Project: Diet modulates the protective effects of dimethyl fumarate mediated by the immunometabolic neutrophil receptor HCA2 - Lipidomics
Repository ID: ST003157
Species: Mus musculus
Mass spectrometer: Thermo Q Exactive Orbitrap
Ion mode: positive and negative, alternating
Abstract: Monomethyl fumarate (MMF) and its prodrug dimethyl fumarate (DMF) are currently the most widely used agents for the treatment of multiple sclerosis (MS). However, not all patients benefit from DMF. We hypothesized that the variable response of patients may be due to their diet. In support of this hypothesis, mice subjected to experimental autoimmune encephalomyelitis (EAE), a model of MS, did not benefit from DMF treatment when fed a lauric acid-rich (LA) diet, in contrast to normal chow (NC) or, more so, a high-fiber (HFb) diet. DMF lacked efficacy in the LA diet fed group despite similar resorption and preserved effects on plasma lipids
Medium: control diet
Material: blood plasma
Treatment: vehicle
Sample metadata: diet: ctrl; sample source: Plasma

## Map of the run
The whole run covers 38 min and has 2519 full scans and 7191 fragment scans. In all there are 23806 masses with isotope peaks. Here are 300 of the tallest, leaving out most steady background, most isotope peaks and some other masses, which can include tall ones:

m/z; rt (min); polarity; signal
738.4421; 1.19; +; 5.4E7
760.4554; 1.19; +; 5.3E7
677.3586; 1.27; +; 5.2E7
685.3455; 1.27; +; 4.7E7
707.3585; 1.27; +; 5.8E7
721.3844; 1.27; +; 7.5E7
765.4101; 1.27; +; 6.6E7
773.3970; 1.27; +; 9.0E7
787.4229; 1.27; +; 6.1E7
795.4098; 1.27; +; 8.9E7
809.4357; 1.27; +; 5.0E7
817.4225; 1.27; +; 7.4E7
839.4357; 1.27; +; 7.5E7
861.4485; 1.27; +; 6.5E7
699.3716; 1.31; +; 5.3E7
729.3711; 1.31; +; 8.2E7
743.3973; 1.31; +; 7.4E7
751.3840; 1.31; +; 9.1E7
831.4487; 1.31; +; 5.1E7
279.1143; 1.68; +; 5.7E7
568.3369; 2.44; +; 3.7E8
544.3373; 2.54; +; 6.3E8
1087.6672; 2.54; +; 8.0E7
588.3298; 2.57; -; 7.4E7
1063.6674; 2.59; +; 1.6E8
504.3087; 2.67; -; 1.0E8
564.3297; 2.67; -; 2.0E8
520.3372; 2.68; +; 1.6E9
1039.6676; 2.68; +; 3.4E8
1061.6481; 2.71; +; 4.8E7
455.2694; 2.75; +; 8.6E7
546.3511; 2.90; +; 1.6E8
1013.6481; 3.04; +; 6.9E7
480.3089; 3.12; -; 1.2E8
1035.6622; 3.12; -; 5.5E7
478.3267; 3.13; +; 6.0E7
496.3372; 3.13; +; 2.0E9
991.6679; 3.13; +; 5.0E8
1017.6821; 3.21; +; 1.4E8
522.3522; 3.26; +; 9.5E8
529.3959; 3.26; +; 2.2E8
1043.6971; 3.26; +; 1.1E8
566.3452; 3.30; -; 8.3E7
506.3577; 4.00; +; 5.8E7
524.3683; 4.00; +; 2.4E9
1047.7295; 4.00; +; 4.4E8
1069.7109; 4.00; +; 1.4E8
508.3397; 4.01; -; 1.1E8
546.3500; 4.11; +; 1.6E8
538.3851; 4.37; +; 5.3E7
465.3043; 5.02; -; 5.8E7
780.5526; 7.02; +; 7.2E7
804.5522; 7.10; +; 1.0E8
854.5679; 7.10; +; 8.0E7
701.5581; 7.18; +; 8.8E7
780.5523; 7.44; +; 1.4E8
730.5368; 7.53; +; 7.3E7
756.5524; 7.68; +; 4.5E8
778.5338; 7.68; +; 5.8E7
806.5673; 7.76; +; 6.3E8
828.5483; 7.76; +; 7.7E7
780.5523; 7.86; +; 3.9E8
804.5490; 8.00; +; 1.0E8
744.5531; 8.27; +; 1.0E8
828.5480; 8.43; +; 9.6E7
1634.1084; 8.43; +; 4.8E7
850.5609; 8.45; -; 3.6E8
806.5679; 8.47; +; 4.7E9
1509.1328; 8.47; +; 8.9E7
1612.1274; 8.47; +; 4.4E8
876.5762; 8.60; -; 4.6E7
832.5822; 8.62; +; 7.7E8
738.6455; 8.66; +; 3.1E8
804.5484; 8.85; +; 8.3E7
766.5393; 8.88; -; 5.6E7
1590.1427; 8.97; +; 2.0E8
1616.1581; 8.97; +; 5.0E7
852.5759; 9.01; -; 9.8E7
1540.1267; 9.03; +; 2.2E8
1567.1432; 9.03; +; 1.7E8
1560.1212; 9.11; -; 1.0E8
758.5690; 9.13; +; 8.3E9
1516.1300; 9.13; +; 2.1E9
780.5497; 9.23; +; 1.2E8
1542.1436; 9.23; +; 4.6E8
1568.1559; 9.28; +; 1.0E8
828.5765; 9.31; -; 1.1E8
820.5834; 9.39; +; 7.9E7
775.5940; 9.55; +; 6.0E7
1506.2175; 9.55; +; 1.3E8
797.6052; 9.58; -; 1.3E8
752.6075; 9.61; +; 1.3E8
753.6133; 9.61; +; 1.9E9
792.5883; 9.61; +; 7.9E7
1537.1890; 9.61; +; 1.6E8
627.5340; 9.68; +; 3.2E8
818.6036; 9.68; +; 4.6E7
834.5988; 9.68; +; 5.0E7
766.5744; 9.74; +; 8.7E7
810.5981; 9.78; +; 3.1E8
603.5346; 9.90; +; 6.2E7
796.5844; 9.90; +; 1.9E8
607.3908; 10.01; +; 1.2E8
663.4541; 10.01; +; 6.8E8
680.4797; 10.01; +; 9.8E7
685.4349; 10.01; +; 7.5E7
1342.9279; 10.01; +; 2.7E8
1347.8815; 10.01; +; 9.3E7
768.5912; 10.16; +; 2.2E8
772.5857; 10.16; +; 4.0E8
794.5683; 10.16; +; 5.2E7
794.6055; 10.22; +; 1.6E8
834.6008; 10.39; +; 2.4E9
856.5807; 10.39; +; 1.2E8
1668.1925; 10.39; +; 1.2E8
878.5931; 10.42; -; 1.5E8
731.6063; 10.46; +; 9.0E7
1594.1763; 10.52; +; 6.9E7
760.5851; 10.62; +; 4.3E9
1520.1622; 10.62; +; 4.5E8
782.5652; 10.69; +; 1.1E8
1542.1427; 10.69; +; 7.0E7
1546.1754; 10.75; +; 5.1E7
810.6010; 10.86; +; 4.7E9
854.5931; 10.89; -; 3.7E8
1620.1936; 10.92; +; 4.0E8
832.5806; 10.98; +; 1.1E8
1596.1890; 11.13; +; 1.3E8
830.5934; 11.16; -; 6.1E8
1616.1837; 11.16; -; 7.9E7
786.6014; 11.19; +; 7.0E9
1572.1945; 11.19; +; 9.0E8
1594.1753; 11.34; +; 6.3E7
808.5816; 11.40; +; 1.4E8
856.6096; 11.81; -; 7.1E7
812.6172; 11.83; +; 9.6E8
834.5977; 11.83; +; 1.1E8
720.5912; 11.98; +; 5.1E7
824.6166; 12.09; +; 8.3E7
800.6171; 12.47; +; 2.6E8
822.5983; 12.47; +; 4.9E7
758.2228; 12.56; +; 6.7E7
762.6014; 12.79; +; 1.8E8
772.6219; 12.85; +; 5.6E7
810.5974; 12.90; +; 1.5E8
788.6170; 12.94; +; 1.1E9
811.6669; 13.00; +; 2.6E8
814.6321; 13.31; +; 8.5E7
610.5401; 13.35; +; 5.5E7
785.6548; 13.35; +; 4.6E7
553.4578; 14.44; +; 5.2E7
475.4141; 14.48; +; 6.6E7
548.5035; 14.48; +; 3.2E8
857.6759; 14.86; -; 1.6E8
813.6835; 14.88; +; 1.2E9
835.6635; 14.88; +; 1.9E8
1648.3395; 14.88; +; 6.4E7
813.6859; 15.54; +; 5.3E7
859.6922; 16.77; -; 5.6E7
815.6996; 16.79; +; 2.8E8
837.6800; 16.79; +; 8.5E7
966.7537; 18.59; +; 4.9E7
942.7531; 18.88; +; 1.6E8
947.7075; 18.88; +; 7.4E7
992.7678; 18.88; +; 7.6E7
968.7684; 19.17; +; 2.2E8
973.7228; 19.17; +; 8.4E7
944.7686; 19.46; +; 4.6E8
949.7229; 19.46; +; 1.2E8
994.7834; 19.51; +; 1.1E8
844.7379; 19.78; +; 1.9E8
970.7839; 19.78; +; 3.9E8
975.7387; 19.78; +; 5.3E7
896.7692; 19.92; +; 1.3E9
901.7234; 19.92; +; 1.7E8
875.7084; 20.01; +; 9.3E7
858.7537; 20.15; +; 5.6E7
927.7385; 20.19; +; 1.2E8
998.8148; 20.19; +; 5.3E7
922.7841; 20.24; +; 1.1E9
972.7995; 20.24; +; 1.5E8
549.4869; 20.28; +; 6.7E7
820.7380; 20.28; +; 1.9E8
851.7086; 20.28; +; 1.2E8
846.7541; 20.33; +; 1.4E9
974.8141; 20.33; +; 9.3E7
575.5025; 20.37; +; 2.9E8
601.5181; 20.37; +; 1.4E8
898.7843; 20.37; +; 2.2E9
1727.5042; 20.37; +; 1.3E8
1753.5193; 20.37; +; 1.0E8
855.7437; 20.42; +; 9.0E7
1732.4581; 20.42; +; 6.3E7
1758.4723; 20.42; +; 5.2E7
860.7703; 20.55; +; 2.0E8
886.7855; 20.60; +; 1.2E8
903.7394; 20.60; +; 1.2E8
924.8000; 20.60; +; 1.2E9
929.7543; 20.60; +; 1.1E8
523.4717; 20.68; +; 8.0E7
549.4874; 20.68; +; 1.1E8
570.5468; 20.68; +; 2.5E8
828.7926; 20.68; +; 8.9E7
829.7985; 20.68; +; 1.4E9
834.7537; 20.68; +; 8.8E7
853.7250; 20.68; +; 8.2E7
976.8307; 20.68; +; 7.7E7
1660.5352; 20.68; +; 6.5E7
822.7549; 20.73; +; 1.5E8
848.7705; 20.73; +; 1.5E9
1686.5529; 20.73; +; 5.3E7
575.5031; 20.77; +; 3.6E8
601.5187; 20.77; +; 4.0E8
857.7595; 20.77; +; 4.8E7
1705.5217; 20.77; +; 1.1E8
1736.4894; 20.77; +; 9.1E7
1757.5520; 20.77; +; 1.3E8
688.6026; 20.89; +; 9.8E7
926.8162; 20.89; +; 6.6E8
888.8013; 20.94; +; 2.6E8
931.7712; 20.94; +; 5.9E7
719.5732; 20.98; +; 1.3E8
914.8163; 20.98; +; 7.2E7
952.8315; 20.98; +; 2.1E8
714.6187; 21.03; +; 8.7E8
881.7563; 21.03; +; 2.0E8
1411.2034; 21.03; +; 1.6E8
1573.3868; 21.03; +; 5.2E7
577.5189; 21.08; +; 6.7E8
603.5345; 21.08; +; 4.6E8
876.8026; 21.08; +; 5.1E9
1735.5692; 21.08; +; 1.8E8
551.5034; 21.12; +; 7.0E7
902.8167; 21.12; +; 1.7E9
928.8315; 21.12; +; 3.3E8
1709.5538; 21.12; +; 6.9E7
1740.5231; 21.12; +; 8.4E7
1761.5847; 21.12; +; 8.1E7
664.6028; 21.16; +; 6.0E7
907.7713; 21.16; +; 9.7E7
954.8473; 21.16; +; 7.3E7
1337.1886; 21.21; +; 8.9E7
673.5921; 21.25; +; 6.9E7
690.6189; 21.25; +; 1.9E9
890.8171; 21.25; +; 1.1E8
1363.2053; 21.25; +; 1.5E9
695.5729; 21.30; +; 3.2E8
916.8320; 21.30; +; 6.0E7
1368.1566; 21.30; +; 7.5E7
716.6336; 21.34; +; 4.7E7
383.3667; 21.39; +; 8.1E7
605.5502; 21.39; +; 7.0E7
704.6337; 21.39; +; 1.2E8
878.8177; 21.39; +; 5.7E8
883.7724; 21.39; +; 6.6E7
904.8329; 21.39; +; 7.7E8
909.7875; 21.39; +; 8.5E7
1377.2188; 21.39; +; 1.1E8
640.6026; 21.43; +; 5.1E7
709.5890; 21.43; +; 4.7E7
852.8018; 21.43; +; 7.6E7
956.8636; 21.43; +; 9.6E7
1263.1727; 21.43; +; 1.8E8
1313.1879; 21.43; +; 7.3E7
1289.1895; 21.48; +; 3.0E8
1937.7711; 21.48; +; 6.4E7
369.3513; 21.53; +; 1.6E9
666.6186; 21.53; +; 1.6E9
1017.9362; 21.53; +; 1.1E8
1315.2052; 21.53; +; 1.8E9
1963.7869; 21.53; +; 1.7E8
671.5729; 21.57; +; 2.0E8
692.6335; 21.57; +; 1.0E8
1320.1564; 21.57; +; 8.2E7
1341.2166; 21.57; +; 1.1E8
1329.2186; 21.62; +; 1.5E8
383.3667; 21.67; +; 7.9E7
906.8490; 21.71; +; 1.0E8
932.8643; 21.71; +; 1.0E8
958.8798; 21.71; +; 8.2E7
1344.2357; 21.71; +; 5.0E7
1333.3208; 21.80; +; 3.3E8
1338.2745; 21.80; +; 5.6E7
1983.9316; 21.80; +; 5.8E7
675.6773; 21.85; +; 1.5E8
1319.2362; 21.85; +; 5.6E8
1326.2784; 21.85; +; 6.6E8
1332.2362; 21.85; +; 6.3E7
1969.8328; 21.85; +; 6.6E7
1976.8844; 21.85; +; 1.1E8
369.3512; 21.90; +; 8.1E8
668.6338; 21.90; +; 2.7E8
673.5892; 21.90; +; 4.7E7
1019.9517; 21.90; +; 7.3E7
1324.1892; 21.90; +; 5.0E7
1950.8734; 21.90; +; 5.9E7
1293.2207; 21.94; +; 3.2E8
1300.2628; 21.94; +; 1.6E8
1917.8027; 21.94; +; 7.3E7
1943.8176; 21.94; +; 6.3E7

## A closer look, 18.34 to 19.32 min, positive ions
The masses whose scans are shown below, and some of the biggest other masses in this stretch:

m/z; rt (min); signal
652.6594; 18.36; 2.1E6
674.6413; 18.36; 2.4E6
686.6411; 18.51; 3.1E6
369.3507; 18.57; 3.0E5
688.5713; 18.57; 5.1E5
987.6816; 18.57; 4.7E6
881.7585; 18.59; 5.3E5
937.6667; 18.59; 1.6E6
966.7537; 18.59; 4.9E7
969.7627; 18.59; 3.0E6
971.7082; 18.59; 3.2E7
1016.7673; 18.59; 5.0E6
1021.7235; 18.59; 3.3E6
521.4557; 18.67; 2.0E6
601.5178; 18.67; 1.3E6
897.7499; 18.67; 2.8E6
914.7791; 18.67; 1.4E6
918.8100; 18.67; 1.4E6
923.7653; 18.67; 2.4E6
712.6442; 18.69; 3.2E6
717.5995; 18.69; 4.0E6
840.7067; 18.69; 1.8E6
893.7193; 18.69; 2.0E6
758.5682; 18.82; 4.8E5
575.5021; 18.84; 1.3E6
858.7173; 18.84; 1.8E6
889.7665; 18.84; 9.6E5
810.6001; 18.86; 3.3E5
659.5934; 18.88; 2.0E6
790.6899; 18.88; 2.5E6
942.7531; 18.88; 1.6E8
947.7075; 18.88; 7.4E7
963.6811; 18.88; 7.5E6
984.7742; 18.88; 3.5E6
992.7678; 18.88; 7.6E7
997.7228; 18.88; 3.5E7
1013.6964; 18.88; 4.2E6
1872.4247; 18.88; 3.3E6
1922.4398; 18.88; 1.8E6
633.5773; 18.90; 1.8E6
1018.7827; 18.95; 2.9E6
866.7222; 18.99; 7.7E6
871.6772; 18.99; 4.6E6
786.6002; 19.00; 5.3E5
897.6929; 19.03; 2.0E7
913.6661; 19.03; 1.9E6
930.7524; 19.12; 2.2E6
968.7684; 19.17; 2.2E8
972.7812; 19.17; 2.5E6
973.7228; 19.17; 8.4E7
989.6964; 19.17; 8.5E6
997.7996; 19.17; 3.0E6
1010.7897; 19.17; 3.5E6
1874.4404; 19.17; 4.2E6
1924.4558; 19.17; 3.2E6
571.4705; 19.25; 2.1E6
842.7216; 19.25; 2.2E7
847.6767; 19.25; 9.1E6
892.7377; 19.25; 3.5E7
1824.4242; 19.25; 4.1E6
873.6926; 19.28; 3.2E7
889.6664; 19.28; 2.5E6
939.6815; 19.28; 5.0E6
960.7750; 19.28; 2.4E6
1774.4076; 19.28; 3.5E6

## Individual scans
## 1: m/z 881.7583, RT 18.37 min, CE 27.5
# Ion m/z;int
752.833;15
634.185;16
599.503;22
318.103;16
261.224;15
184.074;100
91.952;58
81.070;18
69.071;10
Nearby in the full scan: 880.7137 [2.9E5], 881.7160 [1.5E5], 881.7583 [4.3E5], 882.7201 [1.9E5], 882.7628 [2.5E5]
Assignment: By mass alone: 81.070 C6H9+, 69.071 C5H9+.

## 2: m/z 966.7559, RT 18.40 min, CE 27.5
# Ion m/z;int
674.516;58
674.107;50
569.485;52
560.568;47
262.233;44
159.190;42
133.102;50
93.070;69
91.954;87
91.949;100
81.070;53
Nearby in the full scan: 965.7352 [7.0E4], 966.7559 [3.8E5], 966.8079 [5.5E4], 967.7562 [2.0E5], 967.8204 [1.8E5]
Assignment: Tentative composition C63H100NO6+.

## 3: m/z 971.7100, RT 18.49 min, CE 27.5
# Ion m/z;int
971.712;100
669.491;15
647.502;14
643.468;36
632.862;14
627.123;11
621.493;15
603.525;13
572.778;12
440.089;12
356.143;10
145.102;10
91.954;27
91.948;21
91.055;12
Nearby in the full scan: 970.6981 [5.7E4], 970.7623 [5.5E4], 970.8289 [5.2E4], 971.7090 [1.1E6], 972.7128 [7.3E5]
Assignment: Elutes with scan 2, and the two masses fit one molecule, C63H96O6, as [M+NH4]+ there and [M+Na]+ here. The ion is then C63H96NaO6+.
Peak assignments: 971.712 C63H96NaO6+ precursor | 643.468 C41H64NaO4+ | 621.493 C41H65O4+ | 356.143 C24H20O3+• | 145.102 C11H13+ | 91.055 C7H7+

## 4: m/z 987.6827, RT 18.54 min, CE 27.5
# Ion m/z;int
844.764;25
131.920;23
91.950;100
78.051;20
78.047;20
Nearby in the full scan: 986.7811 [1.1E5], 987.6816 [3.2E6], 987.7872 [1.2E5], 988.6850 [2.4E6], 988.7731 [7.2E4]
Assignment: Comes out with scan 2, and together they fit one molecule, C63H96O6, as [M+NH4]+ there and [M+K]+ here. That would make the ion C63H96KO6+.

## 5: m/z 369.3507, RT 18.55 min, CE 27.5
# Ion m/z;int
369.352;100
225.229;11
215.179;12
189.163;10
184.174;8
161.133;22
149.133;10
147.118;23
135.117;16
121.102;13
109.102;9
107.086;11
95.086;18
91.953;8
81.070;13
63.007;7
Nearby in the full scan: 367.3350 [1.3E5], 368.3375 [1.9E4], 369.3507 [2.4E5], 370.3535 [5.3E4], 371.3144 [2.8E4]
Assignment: The ion is C27H45+. May be an in-source fragment.
Peak assignments: 369.352 C27H45+ precursor | 215.179 C16H23+ | 189.163 C14H21+ | 161.133 C12H17+ | 149.133 C11H17+ | 147.118 C11H15+ | 135.117 C10H15+ | 121.102 C9H13+ | 109.102 C8H13+ | 107.086 C8H11+ | 95.086 C7H11+ | 81.070 C6H9+

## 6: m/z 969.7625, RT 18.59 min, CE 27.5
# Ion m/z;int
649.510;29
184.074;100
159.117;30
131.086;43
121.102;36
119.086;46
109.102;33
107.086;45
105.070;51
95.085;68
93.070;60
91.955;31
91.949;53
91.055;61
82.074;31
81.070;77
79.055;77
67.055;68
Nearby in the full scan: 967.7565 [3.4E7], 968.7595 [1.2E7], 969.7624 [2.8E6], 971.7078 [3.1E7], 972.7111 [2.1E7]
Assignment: By mass alone: 159.117 C12H15+, 131.086 C10H11+, 121.102 C9H13+, 119.086 C9H11+, 109.102 C8H13+, 107.086 C8H11+, 105.070 C8H9+, 95.085 C7H11+, 93.070 C7H9+, 91.055 C7H7+, 81.070 C6H9+, 79.055 C6H7+, 67.055 C5H7+. Often a marker: 91.055 (benzyl or tropylium); isomers are possible.

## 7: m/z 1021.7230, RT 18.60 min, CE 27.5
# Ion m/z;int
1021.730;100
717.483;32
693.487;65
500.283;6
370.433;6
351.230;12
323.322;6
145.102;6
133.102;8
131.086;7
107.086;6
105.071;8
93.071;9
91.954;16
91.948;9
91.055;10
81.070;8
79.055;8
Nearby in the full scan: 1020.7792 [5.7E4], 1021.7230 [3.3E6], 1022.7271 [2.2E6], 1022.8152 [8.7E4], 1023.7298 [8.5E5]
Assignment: Tentative composition C67H98NaO6+.
Peak assignments: 1021.730 C67H98NaO6+ precursor | 717.483 C47H66NaO4+ | 351.230 C22H32NaO2+ | 145.102 C11H13+ | 133.102 C10H13+ | 131.086 C10H11+ | 107.086 C8H11+ | 105.071 C8H9+ | 93.071 C7H9+ | 91.055 C7H7+ | 81.070 C6H9+ | 79.055 C6H7+

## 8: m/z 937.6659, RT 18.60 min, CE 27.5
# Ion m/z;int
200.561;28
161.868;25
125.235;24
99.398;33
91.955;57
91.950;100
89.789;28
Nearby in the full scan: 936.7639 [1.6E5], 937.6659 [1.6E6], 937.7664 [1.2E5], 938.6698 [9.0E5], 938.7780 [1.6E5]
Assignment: Tentative composition C59H94KO6+. This ion alone may not settle the call. Much of the strong signal is not assigned to this ion.

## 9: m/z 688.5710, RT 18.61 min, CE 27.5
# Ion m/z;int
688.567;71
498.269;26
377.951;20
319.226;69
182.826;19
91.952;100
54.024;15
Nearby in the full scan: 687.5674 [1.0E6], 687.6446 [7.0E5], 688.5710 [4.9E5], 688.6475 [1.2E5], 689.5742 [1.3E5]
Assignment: Tentative composition C45H76NaO3+. The selected precursor is its M+1 isotope peak.

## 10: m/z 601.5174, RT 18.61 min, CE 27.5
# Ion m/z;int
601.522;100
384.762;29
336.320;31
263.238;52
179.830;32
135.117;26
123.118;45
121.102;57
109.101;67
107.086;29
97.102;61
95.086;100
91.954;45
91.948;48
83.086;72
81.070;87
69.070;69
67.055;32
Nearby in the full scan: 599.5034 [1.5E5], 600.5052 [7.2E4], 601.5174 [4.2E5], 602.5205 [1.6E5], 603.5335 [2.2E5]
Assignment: Tentative composition C39H69O4+.
Peak assignments: 601.522 C39H69O4+ precursor | 263.238 C18H31O+ | 135.117 C10H15+ | 123.118 C9H15+ | 121.102 C9H13+ | 109.101 C8H13+ | 107.086 C8H11+ | 97.102 C7H13+ | 95.086 C7H11+ | 83.086 C6H11+ | 81.070 C6H9+ | 69.070 C5H9+ | 67.055 C5H7+

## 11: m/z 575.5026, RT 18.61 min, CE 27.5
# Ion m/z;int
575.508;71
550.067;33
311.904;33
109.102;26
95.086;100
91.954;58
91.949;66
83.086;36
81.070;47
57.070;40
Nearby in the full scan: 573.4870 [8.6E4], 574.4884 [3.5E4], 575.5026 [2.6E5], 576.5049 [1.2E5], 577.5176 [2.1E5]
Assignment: Tentative composition C37H67O4+.
Peak assignments: 575.508 C37H67O4+ precursor | 109.102 C8H13+ | 95.086 C7H11+ | 83.086 C6H11+ | 81.070 C6H9+ | 57.070 C4H9+

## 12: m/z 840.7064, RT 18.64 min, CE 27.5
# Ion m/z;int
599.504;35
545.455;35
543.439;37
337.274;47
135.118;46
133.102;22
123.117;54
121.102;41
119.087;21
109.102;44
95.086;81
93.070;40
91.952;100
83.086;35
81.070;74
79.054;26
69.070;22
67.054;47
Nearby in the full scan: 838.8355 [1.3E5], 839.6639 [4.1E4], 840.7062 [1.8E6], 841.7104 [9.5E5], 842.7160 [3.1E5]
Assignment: Level 3: TG 50:6 | C53H90O6 | [M+NH4]+. Only the total of carbons and double bonds is known.
Peak assignments: 599.504 C39H67O4+ | 545.455 C35H61O4+ | 543.439 C35H59O4+ | 337.274 C21H37O3+ | 135.118 C10H15+ | 133.102 C10H13+ | 123.117 C9H15+ | 121.102 C9H13+ | 119.087 C9H11+ | 109.102 C8H13+ | 95.086 C7H11+ | 93.070 C7H9+ | 83.086 C6H11+ | 81.070 C6H9+ | 79.054 C6H7+ | 69.070 C5H9+ | 67.054 C5H7+

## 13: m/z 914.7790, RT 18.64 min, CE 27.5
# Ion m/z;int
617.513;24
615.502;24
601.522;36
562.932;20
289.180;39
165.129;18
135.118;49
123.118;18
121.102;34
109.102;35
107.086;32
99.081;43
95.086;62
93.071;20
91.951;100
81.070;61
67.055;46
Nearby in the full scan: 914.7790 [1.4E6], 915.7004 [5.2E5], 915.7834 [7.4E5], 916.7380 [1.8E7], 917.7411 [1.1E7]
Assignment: The ion is C57H104NO7+. A better scan would help confirm this.
Peak assignments: 617.513 C39H69O5+ | 615.502 C39H67O5+ | 601.522 C39H69O4+ | 289.180 C18H25O3+ | 165.129 C11H17O+ | 135.118 C10H15+ | 123.118 C9H15+ | 121.102 C9H13+ | 109.102 C8H13+ | 107.086 C8H11+ | 99.081 C6H11O+ | 95.086 C7H11+ | 93.071 C7H9+ | 81.070 C6H9+ | 67.055 C5H7+

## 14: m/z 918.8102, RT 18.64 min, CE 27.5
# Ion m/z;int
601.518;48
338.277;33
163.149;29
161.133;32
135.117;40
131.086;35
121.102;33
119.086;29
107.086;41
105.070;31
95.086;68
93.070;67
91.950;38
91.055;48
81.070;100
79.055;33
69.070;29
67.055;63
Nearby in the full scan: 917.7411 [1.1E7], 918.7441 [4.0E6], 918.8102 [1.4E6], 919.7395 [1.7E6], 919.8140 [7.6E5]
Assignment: Likely formula C57H104O7 ([M+NH4]+, ion C57H108NO7+). The spectrum may be mixed.
Peak assignments: 601.518 C39H69O4+ | 163.149 C12H19+ | 161.133 C12H17+ | 135.117 C10H15+ | 131.086 C10H11+ | 121.102 C9H13+ | 119.086 C9H11+ | 107.086 C8H11+ | 105.070 C8H9+ | 95.086 C7H11+ | 93.070 C7H9+ | 91.055 C7H7+ | 81.070 C6H9+ | 79.055 C6H7+ | 69.070 C5H9+ | 67.055 C5H7+

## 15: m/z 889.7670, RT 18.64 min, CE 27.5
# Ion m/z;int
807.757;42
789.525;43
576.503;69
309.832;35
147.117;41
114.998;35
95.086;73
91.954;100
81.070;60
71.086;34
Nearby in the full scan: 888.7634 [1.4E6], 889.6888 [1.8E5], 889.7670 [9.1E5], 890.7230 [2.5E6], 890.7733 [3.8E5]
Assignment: Tentative composition C55H102NO7+. The selected precursor is its M+1 isotope peak.

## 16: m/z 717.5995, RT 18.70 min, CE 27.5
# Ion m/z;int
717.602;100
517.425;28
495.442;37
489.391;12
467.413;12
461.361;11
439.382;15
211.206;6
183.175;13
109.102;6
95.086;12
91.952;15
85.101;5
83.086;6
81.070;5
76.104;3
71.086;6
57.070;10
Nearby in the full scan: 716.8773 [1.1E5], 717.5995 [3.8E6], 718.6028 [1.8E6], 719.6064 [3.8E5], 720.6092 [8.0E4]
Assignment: Likely formula C43H82O6 ([M+Na]+, ion C43H82NaO6+).
Peak assignments: 717.602 C43H82NaO6+ precursor | 517.425 C31H58NaO4+ | 489.391 C29H54NaO4+ | 467.413 C29H55O4+ | 461.361 C27H50NaO4+ | 439.382 C27H51O4+ | 211.206 C14H27O+ | 183.175 C12H23O+ | 109.102 C8H13+ | 95.086 C7H11+ | 85.101 C6H13+ | 83.086 C6H11+ | 81.070 C6H9+ | 71.086 C5H11+ | 57.070 C4H9+

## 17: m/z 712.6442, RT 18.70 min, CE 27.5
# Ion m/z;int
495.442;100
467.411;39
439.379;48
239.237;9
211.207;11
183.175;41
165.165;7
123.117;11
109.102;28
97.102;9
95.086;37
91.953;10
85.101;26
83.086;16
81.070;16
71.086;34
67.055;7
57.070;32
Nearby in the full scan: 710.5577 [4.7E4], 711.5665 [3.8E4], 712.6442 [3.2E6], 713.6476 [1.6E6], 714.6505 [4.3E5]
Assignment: Appears at about the same time as scan 16, and the two masses fit one molecule, C43H82O6, as [M+Na]+ there and [M+NH4]+ here. triacylglycerol; TG 40:0; C43H82O6; [M+NH4]+.
Peak assignments: 495.442 C31H59O4+ | 467.411 C29H55O4+ | 439.379 C27H51O4+ | 239.237 C16H31O+ | 211.207 C14H27O+ | 183.175 C12H23O+ | 165.165 C12H21+ | 123.117 C9H15+ | 109.102 C8H13+ | 97.102 C7H13+ | 95.086 C7H11+ | 85.101 C6H13+ | 83.086 C6H11+ | 81.070 C6H9+ | 71.086 C5H11+ | 67.055 C5H7+ | 57.070 C4H9+

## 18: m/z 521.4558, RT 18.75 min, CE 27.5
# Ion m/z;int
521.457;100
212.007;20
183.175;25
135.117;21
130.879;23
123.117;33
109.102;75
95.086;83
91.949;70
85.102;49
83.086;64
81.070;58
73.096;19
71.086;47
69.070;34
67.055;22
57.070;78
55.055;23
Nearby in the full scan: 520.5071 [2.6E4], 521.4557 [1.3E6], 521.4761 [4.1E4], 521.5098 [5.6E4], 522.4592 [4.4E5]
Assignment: Likely formula C33H62O5 ([M+H-H2O]+, ion C33H61O4+).
Peak assignments: 521.457 C33H61O4+ precursor | 183.175 C12H23O+ | 135.117 C10H15+ | 123.117 C9H15+ | 109.102 C8H13+ | 95.086 C7H11+ | 85.102 C6H13+ | 83.086 C6H11+ | 81.070 C6H9+ | 71.086 C5H11+ | 69.070 C5H9+ | 67.055 C5H7+ | 57.070 C4H9+ | 55.055 C4H7+

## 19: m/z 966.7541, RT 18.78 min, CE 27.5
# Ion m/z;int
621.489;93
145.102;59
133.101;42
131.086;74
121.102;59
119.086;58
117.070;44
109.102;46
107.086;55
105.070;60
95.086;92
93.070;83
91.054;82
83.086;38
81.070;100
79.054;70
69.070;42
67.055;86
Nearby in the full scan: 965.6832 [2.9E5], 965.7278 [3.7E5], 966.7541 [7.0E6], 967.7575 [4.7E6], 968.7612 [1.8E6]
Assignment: The ion is C63H100NO6+. Likely class: Glycerolipids.
Peak assignments: 621.489 C41H65O4+ | 145.102 C11H13+ | 133.101 C10H13+ | 131.086 C10H11+ | 121.102 C9H13+ | 119.086 C9H11+ | 117.070 C9H9+ | 109.102 C8H13+ | 107.086 C8H11+ | 105.070 C8H9+ | 95.086 C7H11+ | 93.070 C7H9+ | 91.054 C7H7+ | 83.086 C6H11+ | 81.070 C6H9+ | 79.054 C6H7+ | 69.070 C5H9+ | 67.055 C5H7+

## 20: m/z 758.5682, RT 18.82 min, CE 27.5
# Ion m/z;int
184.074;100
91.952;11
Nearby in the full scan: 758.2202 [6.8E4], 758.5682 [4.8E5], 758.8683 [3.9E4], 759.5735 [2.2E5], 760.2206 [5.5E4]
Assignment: Likely formula C42H80NO8P ([M+H]+, ion C42H81NO8P+).
Peak assignments: 184.074 C5H15NO4P+

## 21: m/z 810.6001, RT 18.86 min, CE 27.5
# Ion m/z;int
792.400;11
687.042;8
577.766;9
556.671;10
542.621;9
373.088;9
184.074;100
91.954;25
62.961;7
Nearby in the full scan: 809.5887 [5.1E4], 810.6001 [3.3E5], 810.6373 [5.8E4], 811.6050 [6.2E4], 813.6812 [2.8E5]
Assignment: phosphatidylcholine; PC 38:4; C46H84NO8P; [M+H]+.
Peak assignments: 184.074 C5H15NO4P+

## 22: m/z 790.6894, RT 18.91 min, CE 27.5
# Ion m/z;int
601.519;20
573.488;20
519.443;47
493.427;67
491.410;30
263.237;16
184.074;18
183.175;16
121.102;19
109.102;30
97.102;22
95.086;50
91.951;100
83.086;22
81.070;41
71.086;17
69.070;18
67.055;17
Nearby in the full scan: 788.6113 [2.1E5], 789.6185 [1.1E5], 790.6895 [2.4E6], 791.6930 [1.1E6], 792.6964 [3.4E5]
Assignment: Lipid: TG 46:3 (C49H88O6, [M+NH4]+).
Peak assignments: 601.519 C39H69O4+ | 573.488 C37H65O4+ | 519.443 C33H59O4+ | 493.427 C31H57O4+ | 491.410 C31H55O4+ | 263.237 C18H31O+ | 183.175 C12H23O+ | 121.102 C9H13+ | 109.102 C8H13+ | 97.102 C7H13+ | 95.086 C7H11+ | 83.086 C6H11+ | 81.070 C6H9+ | 71.086 C5H11+ | 69.070 C5H9+ | 67.055 C5H7+

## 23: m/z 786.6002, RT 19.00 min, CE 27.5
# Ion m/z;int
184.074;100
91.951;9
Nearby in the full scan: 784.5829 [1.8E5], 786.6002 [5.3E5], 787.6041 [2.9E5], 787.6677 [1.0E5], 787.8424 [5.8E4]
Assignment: The ion is C44H85NO8P+.
Peak assignments: 184.074 C5H15NO4P+

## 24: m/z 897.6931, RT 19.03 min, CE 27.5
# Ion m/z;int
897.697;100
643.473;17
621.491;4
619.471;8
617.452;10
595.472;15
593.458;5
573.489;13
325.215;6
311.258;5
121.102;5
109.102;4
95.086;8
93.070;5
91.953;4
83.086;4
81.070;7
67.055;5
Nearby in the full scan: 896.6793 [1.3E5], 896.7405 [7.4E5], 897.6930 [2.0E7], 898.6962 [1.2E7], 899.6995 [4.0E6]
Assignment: Likely formula C57H94O6 ([M+Na]+, ion C57H94NaO6+).
Peak assignments: 897.697 C57H94NaO6+ precursor | 617.452 C39H62NaO4+ | 121.102 C9H13+ | 109.102 C8H13+ | 95.086 C7H11+ | 93.070 C7H9+ | 83.086 C6H11+ | 81.070 C6H9+ | 67.055 C5H7+

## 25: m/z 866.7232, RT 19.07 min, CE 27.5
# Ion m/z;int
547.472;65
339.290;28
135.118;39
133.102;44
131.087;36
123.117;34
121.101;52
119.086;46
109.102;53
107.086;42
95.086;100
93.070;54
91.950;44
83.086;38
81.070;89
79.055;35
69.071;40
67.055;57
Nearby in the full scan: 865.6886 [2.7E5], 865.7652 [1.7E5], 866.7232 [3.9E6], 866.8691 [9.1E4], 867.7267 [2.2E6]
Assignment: The ion is C55H96NO6+.
Peak assignments: 547.472 C35H63O4+ | 339.290 C21H39O3+ | 135.118 C10H15+ | 133.102 C10H13+ | 131.087 C10H11+ | 123.117 C9H15+ | 121.101 C9H13+ | 119.086 C9H11+ | 109.102 C8H13+ | 107.086 C8H11+ | 95.086 C7H11+ | 93.070 C7H9+ | 83.086 C6H11+ | 81.070 C6H9+ | 79.055 C6H7+ | 69.071 C5H9+ | 67.055 C5H7+

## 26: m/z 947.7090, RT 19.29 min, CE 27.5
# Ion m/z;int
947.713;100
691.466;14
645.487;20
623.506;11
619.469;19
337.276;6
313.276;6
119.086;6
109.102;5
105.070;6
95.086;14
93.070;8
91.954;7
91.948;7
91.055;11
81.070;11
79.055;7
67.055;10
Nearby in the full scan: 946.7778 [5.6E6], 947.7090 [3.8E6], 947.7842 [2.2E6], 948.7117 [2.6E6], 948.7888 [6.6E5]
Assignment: Tentative composition C61H96NaO6+.
Peak assignments: 947.713 C61H96NaO6+ precursor | 337.276 C21H37O3+ | 313.276 C19H37O3+ | 119.086 C9H11+ | 109.102 C8H13+ | 105.070 C8H9+ | 95.086 C7H11+ | 93.070 C7H9+ | 91.055 C7H7+ | 81.070 C6H9+ | 79.055 C6H7+ | 67.055 C5H7+

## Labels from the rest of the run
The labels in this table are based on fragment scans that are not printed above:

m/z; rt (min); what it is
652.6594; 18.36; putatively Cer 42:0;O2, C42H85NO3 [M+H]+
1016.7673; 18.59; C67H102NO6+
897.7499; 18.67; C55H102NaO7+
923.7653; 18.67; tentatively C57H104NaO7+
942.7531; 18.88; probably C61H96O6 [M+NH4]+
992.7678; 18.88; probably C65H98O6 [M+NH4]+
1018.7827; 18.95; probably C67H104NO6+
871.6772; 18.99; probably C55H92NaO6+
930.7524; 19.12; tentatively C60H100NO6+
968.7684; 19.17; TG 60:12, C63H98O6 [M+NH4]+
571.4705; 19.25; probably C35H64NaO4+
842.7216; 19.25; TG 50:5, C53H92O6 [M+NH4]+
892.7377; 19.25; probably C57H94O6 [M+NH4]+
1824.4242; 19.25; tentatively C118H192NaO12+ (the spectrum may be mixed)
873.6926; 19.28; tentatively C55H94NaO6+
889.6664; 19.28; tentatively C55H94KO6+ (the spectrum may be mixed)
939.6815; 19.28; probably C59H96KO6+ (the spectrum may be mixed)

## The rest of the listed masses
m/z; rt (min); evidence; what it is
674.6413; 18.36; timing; probably [M+Na]+ of the molecule that gives 652.6594 (putatively Cer 42:0;O2)
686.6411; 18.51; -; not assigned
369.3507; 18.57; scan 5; C27H45+
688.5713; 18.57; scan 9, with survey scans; probably an isotope peak of 687.5677
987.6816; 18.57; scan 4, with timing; probably [M+K]+ of the molecule that gives 966.7537 (tentatively C63H96O6)
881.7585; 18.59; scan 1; not assigned
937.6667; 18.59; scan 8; tentatively C59H94KO6+ (the spectrum may be mixed)
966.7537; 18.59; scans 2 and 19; tentatively C63H100NO6+, which with 971.7082 and 987.6816 fits [M+NH4]+ of C63H96O6
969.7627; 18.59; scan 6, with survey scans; probably an isotope peak of 966.7537
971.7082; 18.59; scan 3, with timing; probably [M+Na]+ of the molecule that gives 966.7537 (tentatively C63H96O6)
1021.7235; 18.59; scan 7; tentatively C67H98NaO6+
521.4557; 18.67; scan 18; probably C33H62O5 [M+H-H2O]+
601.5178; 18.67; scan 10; tentatively C39H69O4+
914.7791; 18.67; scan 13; probably C57H104NO7+
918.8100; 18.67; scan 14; probably C57H104O7 [M+NH4]+ (the spectrum may be mixed)
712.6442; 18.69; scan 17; TG 40:0, C43H82O6 [M+NH4]+
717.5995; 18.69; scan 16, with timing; probably [M+Na]+ of the molecule that gives 712.6442 (TG 40:0)
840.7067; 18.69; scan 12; TG 50:6, C53H90O6 [M+NH4]+
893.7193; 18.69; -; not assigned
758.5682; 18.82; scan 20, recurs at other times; probably C42H80NO8P [M+H]+ (perhaps background, or a peak's tail)
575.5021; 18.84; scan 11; tentatively C37H67O4+
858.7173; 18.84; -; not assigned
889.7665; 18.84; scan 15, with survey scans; probably an isotope peak of 888.7637
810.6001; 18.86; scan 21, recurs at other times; PC 38:4, C46H84NO8P [M+H]+ (perhaps background, or a peak's tail)
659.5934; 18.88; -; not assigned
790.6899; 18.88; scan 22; TG 46:3, C49H88O6 [M+NH4]+
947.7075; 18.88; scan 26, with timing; probably [M+Na]+ of the molecule that gives 942.7531 (C61H96O6)
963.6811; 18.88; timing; probably [M+K]+ of the molecule that gives 942.7531 (C61H96O6)
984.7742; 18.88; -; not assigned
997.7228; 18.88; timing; probably [M+Na]+ of the molecule that gives 992.7678 (C65H98O6)
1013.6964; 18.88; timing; probably [M+K]+ of the molecule that gives 992.7678 (C65H98O6)
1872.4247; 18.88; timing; probably [2M+Na]+ of the molecule that gives 942.7531 (C61H96O6)
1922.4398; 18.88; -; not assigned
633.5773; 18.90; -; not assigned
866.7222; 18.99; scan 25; C55H96NO6+
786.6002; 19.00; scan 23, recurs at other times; C44H85NO8P+ (perhaps background, or a peak's tail)
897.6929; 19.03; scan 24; probably C57H94O6 [M+Na]+
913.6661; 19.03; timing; probably [M+K]+ of the molecule that gives 897.6929 (C57H94O6)
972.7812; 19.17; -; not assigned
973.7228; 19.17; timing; probably [M+Na]+ of the molecule that gives 968.7684 (TG 60:12)
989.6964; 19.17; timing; probably [M+K]+ of the molecule that gives 968.7684 (TG 60:12)
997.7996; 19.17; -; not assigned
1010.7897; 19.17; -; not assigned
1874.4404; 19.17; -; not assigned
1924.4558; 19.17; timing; probably [2M+Na]+ of the molecule that gives 968.7684 (TG 60:12)
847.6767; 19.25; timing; probably [M+Na]+ of the molecule that gives 842.7216 (TG 50:5)
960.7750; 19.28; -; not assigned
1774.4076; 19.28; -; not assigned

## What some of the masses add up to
- At 18.36 min, 2 masses probably come from one molecule, putatively Cer 42:0;O2 (C42H85NO3): 652.6594 [M+H]+ and 674.6413 [M+Na]+.
- At 18.59 min, 3 masses probably come from one molecule, C63H96O6: 966.7537 [M+NH4]+, 971.7082 [M+Na]+ and 987.6816 [M+K]+.
- At 18.69 min, 2 masses probably come from one molecule, TG 40:0 (C43H82O6): 712.6442 [M+NH4]+ and 717.5995 [M+Na]+.
- At 18.88 min, 4 masses probably come from one molecule, C61H96O6: 942.7531 [M+NH4]+, 947.7075 [M+Na]+, 963.6811 [M+K]+ and 1872.4247 [2M+Na]+.
- At 18.88 min, 3 masses probably come from one molecule, C65H98O6: 992.7678 [M+NH4]+, 997.7228 [M+Na]+ and 1013.6964 [M+K]+.
- At 19.03 min, 2 masses probably come from one molecule, C57H94O6: 897.6929 [M+Na]+ and 913.6661 [M+K]+.
- At 19.17 min, 4 masses probably come from one molecule, TG 60:12 (C63H98O6): 968.7684 [M+NH4]+, 973.7228 [M+Na]+, 989.6964 [M+K]+ and 1924.4558 [2M+Na]+.
- At 19.25 min, 2 masses probably come from one molecule, TG 50:5 (C53H92O6): 842.7216 [M+NH4]+ and 847.6767 [M+Na]+.